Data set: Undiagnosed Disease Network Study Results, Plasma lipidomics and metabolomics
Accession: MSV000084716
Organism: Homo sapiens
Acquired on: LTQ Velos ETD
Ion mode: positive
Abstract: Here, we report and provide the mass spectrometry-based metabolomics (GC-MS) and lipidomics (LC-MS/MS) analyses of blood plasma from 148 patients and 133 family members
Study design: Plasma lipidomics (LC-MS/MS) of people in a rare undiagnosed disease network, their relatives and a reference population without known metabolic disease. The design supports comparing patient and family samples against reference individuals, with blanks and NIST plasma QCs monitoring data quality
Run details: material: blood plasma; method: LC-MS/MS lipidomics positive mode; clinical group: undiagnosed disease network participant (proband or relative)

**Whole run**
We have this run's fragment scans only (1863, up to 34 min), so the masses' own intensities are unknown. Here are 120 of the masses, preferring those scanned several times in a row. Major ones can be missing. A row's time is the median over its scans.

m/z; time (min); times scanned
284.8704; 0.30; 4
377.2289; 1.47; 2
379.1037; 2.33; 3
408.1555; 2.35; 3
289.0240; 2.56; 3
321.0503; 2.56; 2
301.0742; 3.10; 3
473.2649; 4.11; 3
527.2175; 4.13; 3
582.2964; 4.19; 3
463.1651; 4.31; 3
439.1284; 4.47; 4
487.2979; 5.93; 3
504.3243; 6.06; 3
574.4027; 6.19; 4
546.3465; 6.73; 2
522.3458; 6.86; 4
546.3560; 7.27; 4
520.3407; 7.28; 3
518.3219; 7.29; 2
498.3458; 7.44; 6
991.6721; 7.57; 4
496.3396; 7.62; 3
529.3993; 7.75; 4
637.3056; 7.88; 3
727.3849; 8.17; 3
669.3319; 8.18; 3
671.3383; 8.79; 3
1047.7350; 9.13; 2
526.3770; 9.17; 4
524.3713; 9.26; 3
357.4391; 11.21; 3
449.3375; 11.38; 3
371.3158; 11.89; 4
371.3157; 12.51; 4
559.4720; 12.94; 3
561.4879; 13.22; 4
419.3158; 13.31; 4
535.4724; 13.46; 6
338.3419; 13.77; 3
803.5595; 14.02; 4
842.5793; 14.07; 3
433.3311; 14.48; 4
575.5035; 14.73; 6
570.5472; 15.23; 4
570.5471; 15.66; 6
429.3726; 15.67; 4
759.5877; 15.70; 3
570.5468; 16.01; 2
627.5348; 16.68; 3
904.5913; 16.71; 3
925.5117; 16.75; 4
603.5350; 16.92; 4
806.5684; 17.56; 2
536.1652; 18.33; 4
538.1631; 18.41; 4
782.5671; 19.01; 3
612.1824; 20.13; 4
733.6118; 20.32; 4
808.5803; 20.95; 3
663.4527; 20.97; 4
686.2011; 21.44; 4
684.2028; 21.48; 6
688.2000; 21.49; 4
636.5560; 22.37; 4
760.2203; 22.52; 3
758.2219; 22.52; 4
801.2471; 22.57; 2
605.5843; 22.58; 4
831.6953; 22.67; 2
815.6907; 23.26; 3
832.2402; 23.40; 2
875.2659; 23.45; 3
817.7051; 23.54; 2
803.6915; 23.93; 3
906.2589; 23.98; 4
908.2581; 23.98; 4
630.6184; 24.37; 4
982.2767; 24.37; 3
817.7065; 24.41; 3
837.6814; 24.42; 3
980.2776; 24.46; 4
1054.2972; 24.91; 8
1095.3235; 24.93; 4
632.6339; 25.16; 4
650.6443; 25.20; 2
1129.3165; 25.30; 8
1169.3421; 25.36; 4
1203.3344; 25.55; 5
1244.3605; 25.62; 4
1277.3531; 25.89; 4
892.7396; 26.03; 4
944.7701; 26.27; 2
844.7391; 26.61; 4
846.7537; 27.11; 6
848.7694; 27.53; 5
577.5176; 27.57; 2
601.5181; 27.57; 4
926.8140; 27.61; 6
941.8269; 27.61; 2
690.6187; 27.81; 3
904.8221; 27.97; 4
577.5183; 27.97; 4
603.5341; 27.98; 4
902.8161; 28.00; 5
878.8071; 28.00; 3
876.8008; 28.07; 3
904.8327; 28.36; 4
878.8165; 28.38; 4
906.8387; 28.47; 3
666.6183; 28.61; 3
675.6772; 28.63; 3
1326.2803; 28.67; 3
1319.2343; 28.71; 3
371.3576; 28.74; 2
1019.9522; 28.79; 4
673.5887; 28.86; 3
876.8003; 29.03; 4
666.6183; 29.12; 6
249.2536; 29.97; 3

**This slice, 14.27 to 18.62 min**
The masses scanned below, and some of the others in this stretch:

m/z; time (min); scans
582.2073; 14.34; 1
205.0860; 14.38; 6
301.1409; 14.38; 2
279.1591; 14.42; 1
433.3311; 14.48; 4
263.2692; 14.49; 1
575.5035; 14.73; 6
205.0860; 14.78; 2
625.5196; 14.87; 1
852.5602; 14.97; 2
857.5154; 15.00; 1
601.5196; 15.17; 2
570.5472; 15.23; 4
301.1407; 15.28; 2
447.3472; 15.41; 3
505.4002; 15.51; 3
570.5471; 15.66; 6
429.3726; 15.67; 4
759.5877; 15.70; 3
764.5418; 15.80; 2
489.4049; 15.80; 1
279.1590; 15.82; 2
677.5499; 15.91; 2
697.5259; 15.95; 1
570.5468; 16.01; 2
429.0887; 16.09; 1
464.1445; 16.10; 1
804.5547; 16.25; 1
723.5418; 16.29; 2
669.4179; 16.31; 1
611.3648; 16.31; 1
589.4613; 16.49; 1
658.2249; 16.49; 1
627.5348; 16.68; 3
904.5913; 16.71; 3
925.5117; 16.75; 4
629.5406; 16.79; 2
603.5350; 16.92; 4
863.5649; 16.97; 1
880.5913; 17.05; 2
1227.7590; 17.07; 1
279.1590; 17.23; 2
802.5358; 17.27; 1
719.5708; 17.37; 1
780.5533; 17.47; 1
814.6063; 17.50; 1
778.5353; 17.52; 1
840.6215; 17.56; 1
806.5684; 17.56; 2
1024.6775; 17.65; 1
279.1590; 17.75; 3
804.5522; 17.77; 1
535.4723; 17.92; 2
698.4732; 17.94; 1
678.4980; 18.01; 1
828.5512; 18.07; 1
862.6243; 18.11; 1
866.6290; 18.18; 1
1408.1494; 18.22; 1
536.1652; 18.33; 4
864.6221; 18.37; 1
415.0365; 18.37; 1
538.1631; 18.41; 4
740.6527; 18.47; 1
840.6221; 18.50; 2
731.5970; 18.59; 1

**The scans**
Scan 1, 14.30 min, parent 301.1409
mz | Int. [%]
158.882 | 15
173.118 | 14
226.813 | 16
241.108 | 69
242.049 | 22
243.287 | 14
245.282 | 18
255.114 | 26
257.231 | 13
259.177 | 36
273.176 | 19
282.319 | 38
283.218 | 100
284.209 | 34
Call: The ion is C16H22NaO4+. This ion alone may not settle the call. Much of the strong signal is not assigned to this ion.

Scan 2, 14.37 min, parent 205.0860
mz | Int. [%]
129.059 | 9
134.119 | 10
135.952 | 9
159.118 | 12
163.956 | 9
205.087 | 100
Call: Ion formula probably C12H13O3+. This scan alone may not settle the call.

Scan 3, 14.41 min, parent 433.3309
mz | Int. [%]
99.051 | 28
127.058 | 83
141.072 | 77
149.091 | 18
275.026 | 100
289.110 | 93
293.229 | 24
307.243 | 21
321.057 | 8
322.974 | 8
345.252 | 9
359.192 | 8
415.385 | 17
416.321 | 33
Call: Ion formula probably C27H45O4+. This scan alone may not settle the call. Much of the strong signal is not assigned to this ion.

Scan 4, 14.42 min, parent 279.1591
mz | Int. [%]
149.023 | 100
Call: Likely formula C16H22O4 ([M+H]+, ion C16H23O4+).
Candidates for C16H22O4 [M+H]+, with the chance of each:
0.27 Dibutyl phthalate, CCCCOC(=O)c1ccccc1C(=O)OCCCC
0.06 Diisobutyl phthalate, CC(C)COC(=O)c1ccccc1C(=O)OCC(C)C
0.06 Octyl hydrogen phthalate, CCCCCCCCOC(=O)c1ccccc1C(=O)O
0.61 something else
Fragment ions:
149.023 C8H5O3+

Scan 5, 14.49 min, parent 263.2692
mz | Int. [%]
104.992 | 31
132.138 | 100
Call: Ion formula probably C14H35N2O2+. This scan alone may not settle the call.
Fragment ions:
132.138 C7H18NO+

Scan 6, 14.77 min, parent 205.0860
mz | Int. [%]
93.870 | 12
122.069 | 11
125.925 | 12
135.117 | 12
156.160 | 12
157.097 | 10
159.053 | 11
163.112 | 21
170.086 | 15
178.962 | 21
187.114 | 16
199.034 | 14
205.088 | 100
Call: Ion formula probably C12H13O3+. This scan alone may not settle the call.

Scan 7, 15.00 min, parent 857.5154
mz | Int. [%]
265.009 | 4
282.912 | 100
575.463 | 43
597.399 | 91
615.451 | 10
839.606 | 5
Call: Tentatively the lipid PI 34:2 (C43H79O13P, [M+Na]+). This scan alone may not settle the call.
Fragment ions:
575.463 C34H64NaO5+
615.451 C36H65NaO4P+

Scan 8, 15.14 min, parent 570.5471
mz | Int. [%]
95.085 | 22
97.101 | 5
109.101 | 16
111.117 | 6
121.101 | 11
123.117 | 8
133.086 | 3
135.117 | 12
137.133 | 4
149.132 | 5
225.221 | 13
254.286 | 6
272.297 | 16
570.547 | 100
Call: Low-mass fragments fit 149.132 C11H17+, 137.133 C10H17+, 135.117 C10H15+, 133.086 C6H13O3+, 123.117 C9H15+, 121.101 C9H13+, 111.117 C8H15+, 109.101 C8H13+, 97.101 C7H13+, 95.085 C7H11+. No confident formula. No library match.

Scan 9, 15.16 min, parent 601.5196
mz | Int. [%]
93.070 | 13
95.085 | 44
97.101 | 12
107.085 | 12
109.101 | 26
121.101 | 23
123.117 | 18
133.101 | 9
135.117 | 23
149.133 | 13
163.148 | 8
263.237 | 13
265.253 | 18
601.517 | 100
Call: Likely formula C39H70O5 ([M+H-H2O]+, ion C39H69O4+).
Fragment ions:
93.070 C7H9+
95.085 C7H11+
97.101 C7H13+
107.085 C8H11+
109.101 C8H13+
121.101 C9H13+
123.117 C9H15+
133.101 C10H13+
135.117 C10H15+
149.133 C11H17+
163.148 C12H19+
263.237 C18H31O+
265.253 C18H33O+
601.517 precursor

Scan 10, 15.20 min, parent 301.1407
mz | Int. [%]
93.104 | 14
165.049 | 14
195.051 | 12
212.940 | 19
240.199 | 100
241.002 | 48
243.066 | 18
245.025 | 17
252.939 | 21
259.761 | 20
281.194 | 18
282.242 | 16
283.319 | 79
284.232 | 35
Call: Ion formula probably C16H22NaO4+. Much of the strong signal is not assigned to this ion.

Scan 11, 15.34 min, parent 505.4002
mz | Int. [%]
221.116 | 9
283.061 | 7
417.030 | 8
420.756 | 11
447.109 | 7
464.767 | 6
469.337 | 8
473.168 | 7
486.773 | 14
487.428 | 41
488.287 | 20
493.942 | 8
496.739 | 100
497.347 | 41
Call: Ion formula probably C30H53N2O4+. This scan alone may not settle the call. Much of the strong signal is not assigned to this ion.

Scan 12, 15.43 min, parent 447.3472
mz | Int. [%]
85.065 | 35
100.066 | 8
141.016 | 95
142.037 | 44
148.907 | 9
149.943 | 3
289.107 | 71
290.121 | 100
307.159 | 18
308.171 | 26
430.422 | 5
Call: Ion formula probably C28H47O4+. This scan alone may not settle the call. Much of the strong signal is not assigned to this ion.

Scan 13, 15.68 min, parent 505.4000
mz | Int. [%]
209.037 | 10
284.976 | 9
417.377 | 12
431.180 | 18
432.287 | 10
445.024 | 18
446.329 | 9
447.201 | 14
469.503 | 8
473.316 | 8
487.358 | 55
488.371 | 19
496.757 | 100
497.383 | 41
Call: Ion formula probably C30H53N2O4+. This scan alone may not settle the call. Much of the strong signal is not assigned to this ion.

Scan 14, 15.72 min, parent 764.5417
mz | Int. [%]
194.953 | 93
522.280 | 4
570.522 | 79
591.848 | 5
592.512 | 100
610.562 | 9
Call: Ion formula probably C40H79NO10P+. This scan alone may not settle the call.

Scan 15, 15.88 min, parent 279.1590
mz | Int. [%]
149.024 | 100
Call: Likely formula C16H22O4 ([M+H]+, ion C16H23O4+).
Candidates for C16H22O4 [M+H]+, with the chance of each:
0.27 Dibutyl phthalate, CCCCOC(=O)c1ccccc1C(=O)OCCCC
0.07 Diisobutyl phthalate, CC(C)COC(=O)c1ccccc1C(=O)OCC(C)C
0.06 Octyl hydrogen phthalate, CCCCCCCCOC(=O)c1ccccc1C(=O)O
0.60 something else
Fragment ions:
149.024 C8H5O3+

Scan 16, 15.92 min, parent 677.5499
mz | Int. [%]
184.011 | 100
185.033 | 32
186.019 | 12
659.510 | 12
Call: Ion formula probably C37H76N2O6P+. What was isolated is the M+2 isotope of that ion.

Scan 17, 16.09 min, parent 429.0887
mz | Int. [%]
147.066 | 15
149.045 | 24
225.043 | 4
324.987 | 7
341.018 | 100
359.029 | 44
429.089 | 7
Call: Likely siloxane background ion.

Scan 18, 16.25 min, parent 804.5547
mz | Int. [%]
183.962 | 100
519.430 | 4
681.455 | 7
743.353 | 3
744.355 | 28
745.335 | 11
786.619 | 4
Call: Ion formula probably C46H79NO8P+. This scan alone may not settle the call.

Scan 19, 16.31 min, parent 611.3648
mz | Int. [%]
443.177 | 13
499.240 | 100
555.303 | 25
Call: Ion formula probably C40H52O3P+.
Candidates for C40H51O3P [M+H]+, with the chance of each:
0.10 CC(C)(C)c1ccc(OP(Oc2ccc(-c3ccccc3)cc2)Oc2ccc(C(C)(C)C)cc2C(C)(C)C)c(C(C)(C)C)c1 (in silico)
0.90 something else
Fragment ions:
443.177 C28H28O3P+
499.240 C32H36O3P+
555.303 C36H44O3P+ (C4H8 lost)

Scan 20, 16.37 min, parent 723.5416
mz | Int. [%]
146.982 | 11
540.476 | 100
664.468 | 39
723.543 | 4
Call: Tentatively the lipid SM 34:2;O2 (C39H77N2O6P, [M+Na]+).
Fragment ions:
146.982 C2H5NaO4P+
664.468 C36H68NNaO6P+ (C3H9N lost)
723.543 precursor

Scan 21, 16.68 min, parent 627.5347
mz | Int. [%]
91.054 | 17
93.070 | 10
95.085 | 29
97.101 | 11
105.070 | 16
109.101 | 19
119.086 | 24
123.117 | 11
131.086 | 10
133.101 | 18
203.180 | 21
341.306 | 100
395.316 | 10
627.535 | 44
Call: Ion formula probably C41H71O4+.
Fragment ions:
91.054 C7H7+
93.070 C7H9+
95.085 C7H11+
97.101 C7H13+
105.070 C8H9+
109.101 C8H13+
119.086 C9H11+
123.117 C9H15+
131.086 C10H11+
133.101 C10H13+
203.180 C15H23+
341.306 C21H41O3+
395.316 C24H43O4+
627.535 precursor

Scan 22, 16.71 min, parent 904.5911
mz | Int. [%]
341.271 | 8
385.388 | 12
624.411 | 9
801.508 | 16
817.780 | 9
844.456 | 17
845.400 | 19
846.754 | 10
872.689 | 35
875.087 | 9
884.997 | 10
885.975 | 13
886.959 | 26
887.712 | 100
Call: Ion formula probably C47H87NO13P+. Much of the strong signal is not assigned to this ion.

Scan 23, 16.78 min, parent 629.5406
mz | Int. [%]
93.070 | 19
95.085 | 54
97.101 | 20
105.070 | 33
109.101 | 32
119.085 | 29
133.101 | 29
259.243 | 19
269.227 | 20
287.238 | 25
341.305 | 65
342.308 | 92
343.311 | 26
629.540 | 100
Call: Low-mass fragments fit 133.101 C10H13+, 119.085 C9H11+, 109.101 C8H13+, 105.070 C8H9+, 97.101 C7H13+, 95.085 C7H11+, 93.070 C7H9+. No confident formula. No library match.

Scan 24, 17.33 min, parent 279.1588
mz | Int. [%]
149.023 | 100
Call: Likely formula C16H22O4 ([M+H]+, ion C16H23O4+).
Candidates for C16H22O4 [M+H]+, with the chance of each:
0.27 Dibutyl phthalate, CCCCOC(=O)c1ccccc1C(=O)OCCCC
0.07 Octyl hydrogen phthalate, CCCCCCCCOC(=O)c1ccccc1C(=O)O
0.07 Diisobutyl phthalate, CC(C)COC(=O)c1ccccc1C(=O)OCC(C)C
0.59 something else
Fragment ions:
149.023 C8H5O3+

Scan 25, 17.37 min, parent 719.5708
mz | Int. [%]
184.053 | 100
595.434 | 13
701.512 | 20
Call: Likely formula C39H79N2O7P ([M+H]+, ion C39H80N2O7P+). This scan alone may not settle the call.

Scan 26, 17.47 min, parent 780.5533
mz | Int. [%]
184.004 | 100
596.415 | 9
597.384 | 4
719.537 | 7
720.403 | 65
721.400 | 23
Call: Probably PC 36:5, C44H78NO8P, as [M+H]+. This scan alone may not settle the call.
Fragment ions:
719.537 C43H76O6P+ (CH3NO2 lost)

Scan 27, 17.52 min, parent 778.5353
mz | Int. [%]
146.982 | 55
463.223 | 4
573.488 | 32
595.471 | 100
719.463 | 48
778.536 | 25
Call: Ion formula probably C42H78NNaO8P+. Likely class: Glycerophospholipids.
Fragment ions:
146.982 C2H5NaO4P+
463.223 C23H37NaO6P+
573.488 C37H65O4+
719.463 C39H69NaO8P+ (C3H9N lost)
778.536 precursor

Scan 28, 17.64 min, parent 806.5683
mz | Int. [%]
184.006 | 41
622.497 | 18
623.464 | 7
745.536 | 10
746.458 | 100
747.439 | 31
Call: The ion is C46H81NO8P+. This scan alone may not settle the call. Much of the strong signal is not assigned to this ion.

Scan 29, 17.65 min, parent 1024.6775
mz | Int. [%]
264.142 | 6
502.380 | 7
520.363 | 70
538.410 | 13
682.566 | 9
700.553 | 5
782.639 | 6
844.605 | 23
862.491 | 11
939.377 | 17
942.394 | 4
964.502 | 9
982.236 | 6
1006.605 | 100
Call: Ion formula probably C52H98NO18+. Much of the strong signal is not assigned to this ion.

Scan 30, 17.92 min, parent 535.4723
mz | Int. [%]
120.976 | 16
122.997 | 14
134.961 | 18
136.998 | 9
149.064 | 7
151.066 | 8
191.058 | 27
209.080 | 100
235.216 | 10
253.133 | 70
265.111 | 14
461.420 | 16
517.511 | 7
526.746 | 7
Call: The ion is C34H63O4+. This scan alone may not settle the call.

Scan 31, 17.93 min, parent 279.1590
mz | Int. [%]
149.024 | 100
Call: Likely formula C16H22O4 ([M+H]+, ion C16H23O4+).
Candidates for C16H22O4 [M+H]+, with the chance of each:
0.26 Octyl hydrogen phthalate, CCCCCCCCOC(=O)c1ccccc1C(=O)O
0.08 Dibutyl phthalate, CCCCOC(=O)c1ccccc1C(=O)OCCCC
0.07 Diisobutyl phthalate, CC(C)COC(=O)c1ccccc1C(=O)OCC(C)C
0.59 something else
Fragment ions:
149.024 C8H5O3+

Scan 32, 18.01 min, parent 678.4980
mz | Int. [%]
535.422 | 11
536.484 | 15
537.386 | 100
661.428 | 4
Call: Ion formula probably C36H71NO8P+. What was isolated is the M+2 isotope of that ion.

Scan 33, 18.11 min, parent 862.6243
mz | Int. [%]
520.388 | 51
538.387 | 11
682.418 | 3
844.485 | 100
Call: The ion is C46H88NO13+. This scan alone may not settle the call. Much of the strong signal is not assigned to this ion.

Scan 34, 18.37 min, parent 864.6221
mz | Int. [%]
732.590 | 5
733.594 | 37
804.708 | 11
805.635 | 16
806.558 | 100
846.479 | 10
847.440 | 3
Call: Ion formula probably C46H88NO13+. What was isolated is the M+2 isotope of that ion.

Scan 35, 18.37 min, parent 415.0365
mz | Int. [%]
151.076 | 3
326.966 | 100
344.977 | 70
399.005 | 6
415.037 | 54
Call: Likely inorganic or metal-containing ion.

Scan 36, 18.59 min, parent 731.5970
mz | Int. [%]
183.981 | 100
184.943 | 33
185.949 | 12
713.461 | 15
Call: Ion formula probably C41H82N2O6P+. What was isolated is the M+2 isotope of that ion.

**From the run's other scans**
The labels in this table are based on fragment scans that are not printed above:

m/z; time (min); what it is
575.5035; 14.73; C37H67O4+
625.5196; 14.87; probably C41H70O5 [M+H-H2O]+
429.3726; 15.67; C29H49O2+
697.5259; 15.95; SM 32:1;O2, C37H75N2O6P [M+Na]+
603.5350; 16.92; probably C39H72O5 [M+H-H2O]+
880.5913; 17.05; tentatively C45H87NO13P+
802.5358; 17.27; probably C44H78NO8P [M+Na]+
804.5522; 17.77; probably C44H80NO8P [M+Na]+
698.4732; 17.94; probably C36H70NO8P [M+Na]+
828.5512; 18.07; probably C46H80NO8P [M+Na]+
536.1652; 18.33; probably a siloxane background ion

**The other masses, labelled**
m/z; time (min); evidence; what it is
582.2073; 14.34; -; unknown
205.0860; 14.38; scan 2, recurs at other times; tentatively C12H13O3+ (perhaps background, or a peak's tail)
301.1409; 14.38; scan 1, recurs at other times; probably C16H22NaO4+ (the spectrum may be mixed) (perhaps background, or a peak's tail)
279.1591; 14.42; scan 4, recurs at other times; probably C16H22O4 [M+H]+ (perhaps background, or a peak's tail)
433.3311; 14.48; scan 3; tentatively C27H45O4+ (the spectrum may be mixed)
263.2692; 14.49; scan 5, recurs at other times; tentatively C14H35N2O2+ (perhaps background, or a peak's tail)
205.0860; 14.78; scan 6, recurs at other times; tentatively C12H13O3+ (perhaps background, or a peak's tail)
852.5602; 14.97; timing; probably [M+NH4]+ of the molecule that gives 857.5154 (tentatively PI 34:2)
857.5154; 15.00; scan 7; tentatively PI 34:2, C43H79O13P [M+Na]+
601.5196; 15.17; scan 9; probably C39H70O5 [M+H-H2O]+
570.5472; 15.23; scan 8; unknown
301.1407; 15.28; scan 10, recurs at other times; tentatively C16H22NaO4+ (the spectrum may be mixed) (perhaps background, or a peak's tail)
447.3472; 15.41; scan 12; tentatively C28H47O4+ (the spectrum may be mixed)
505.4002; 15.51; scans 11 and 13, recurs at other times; tentatively C30H53N2O4+ (the spectrum may be mixed) (perhaps background, or a peak's tail)
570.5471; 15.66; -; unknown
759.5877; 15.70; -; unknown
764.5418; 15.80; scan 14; tentatively C40H79NO10P+
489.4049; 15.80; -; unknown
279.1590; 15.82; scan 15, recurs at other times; probably C16H22O4 [M+H]+ (perhaps background, or a peak's tail)
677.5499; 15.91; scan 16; perhaps an isotope peak of C37H76N2O6P+
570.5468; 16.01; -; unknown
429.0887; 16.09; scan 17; probably a siloxane background ion
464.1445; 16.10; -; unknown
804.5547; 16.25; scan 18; tentatively C46H79NO8P+
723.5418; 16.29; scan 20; tentatively SM 34:2;O2, C39H77N2O6P [M+Na]+
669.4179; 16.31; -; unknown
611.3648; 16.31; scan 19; tentatively C40H52O3P+
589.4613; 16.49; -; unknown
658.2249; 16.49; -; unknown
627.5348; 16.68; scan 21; tentatively C41H71O4+
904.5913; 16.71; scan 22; tentatively C47H87NO13P+ (the spectrum may be mixed)
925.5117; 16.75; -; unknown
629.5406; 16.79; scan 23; unknown
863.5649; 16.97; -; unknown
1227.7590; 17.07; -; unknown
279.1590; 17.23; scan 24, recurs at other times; probably C16H22O4 [M+H]+ (perhaps background, or a peak's tail)
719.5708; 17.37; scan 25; probably C39H79N2O7P [M+H]+
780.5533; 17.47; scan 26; likely PC 36:5, C44H78NO8P [M+H]+
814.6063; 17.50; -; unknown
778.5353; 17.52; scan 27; tentatively C42H78NNaO8P+
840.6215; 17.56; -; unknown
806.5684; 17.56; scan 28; probably C46H81NO8P+ (the spectrum may be mixed)
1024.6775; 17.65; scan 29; tentatively C52H98NO18+ (the spectrum may be mixed)
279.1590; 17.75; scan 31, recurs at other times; probably C16H22O4 [M+H]+ (perhaps background, or a peak's tail)
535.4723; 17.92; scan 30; probably C34H63O4+
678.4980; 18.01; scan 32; perhaps an isotope peak of C36H71NO8P+
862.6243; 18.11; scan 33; probably C46H88NO13+ (the spectrum may be mixed)
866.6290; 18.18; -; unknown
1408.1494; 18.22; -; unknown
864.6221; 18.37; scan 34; perhaps an isotope peak of C46H88NO13+
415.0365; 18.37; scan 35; probably an inorganic or metal-containing ion
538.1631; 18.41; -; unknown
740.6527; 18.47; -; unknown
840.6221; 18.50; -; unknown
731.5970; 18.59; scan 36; perhaps an isotope peak of C41H82N2O6P+

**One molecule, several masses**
- At 15.00 min, 2 masses probably come from one molecule, tentatively PI 34:2 (C43H79O13P): 857.5154 [M+Na]+ and 852.5602 [M+NH4]+.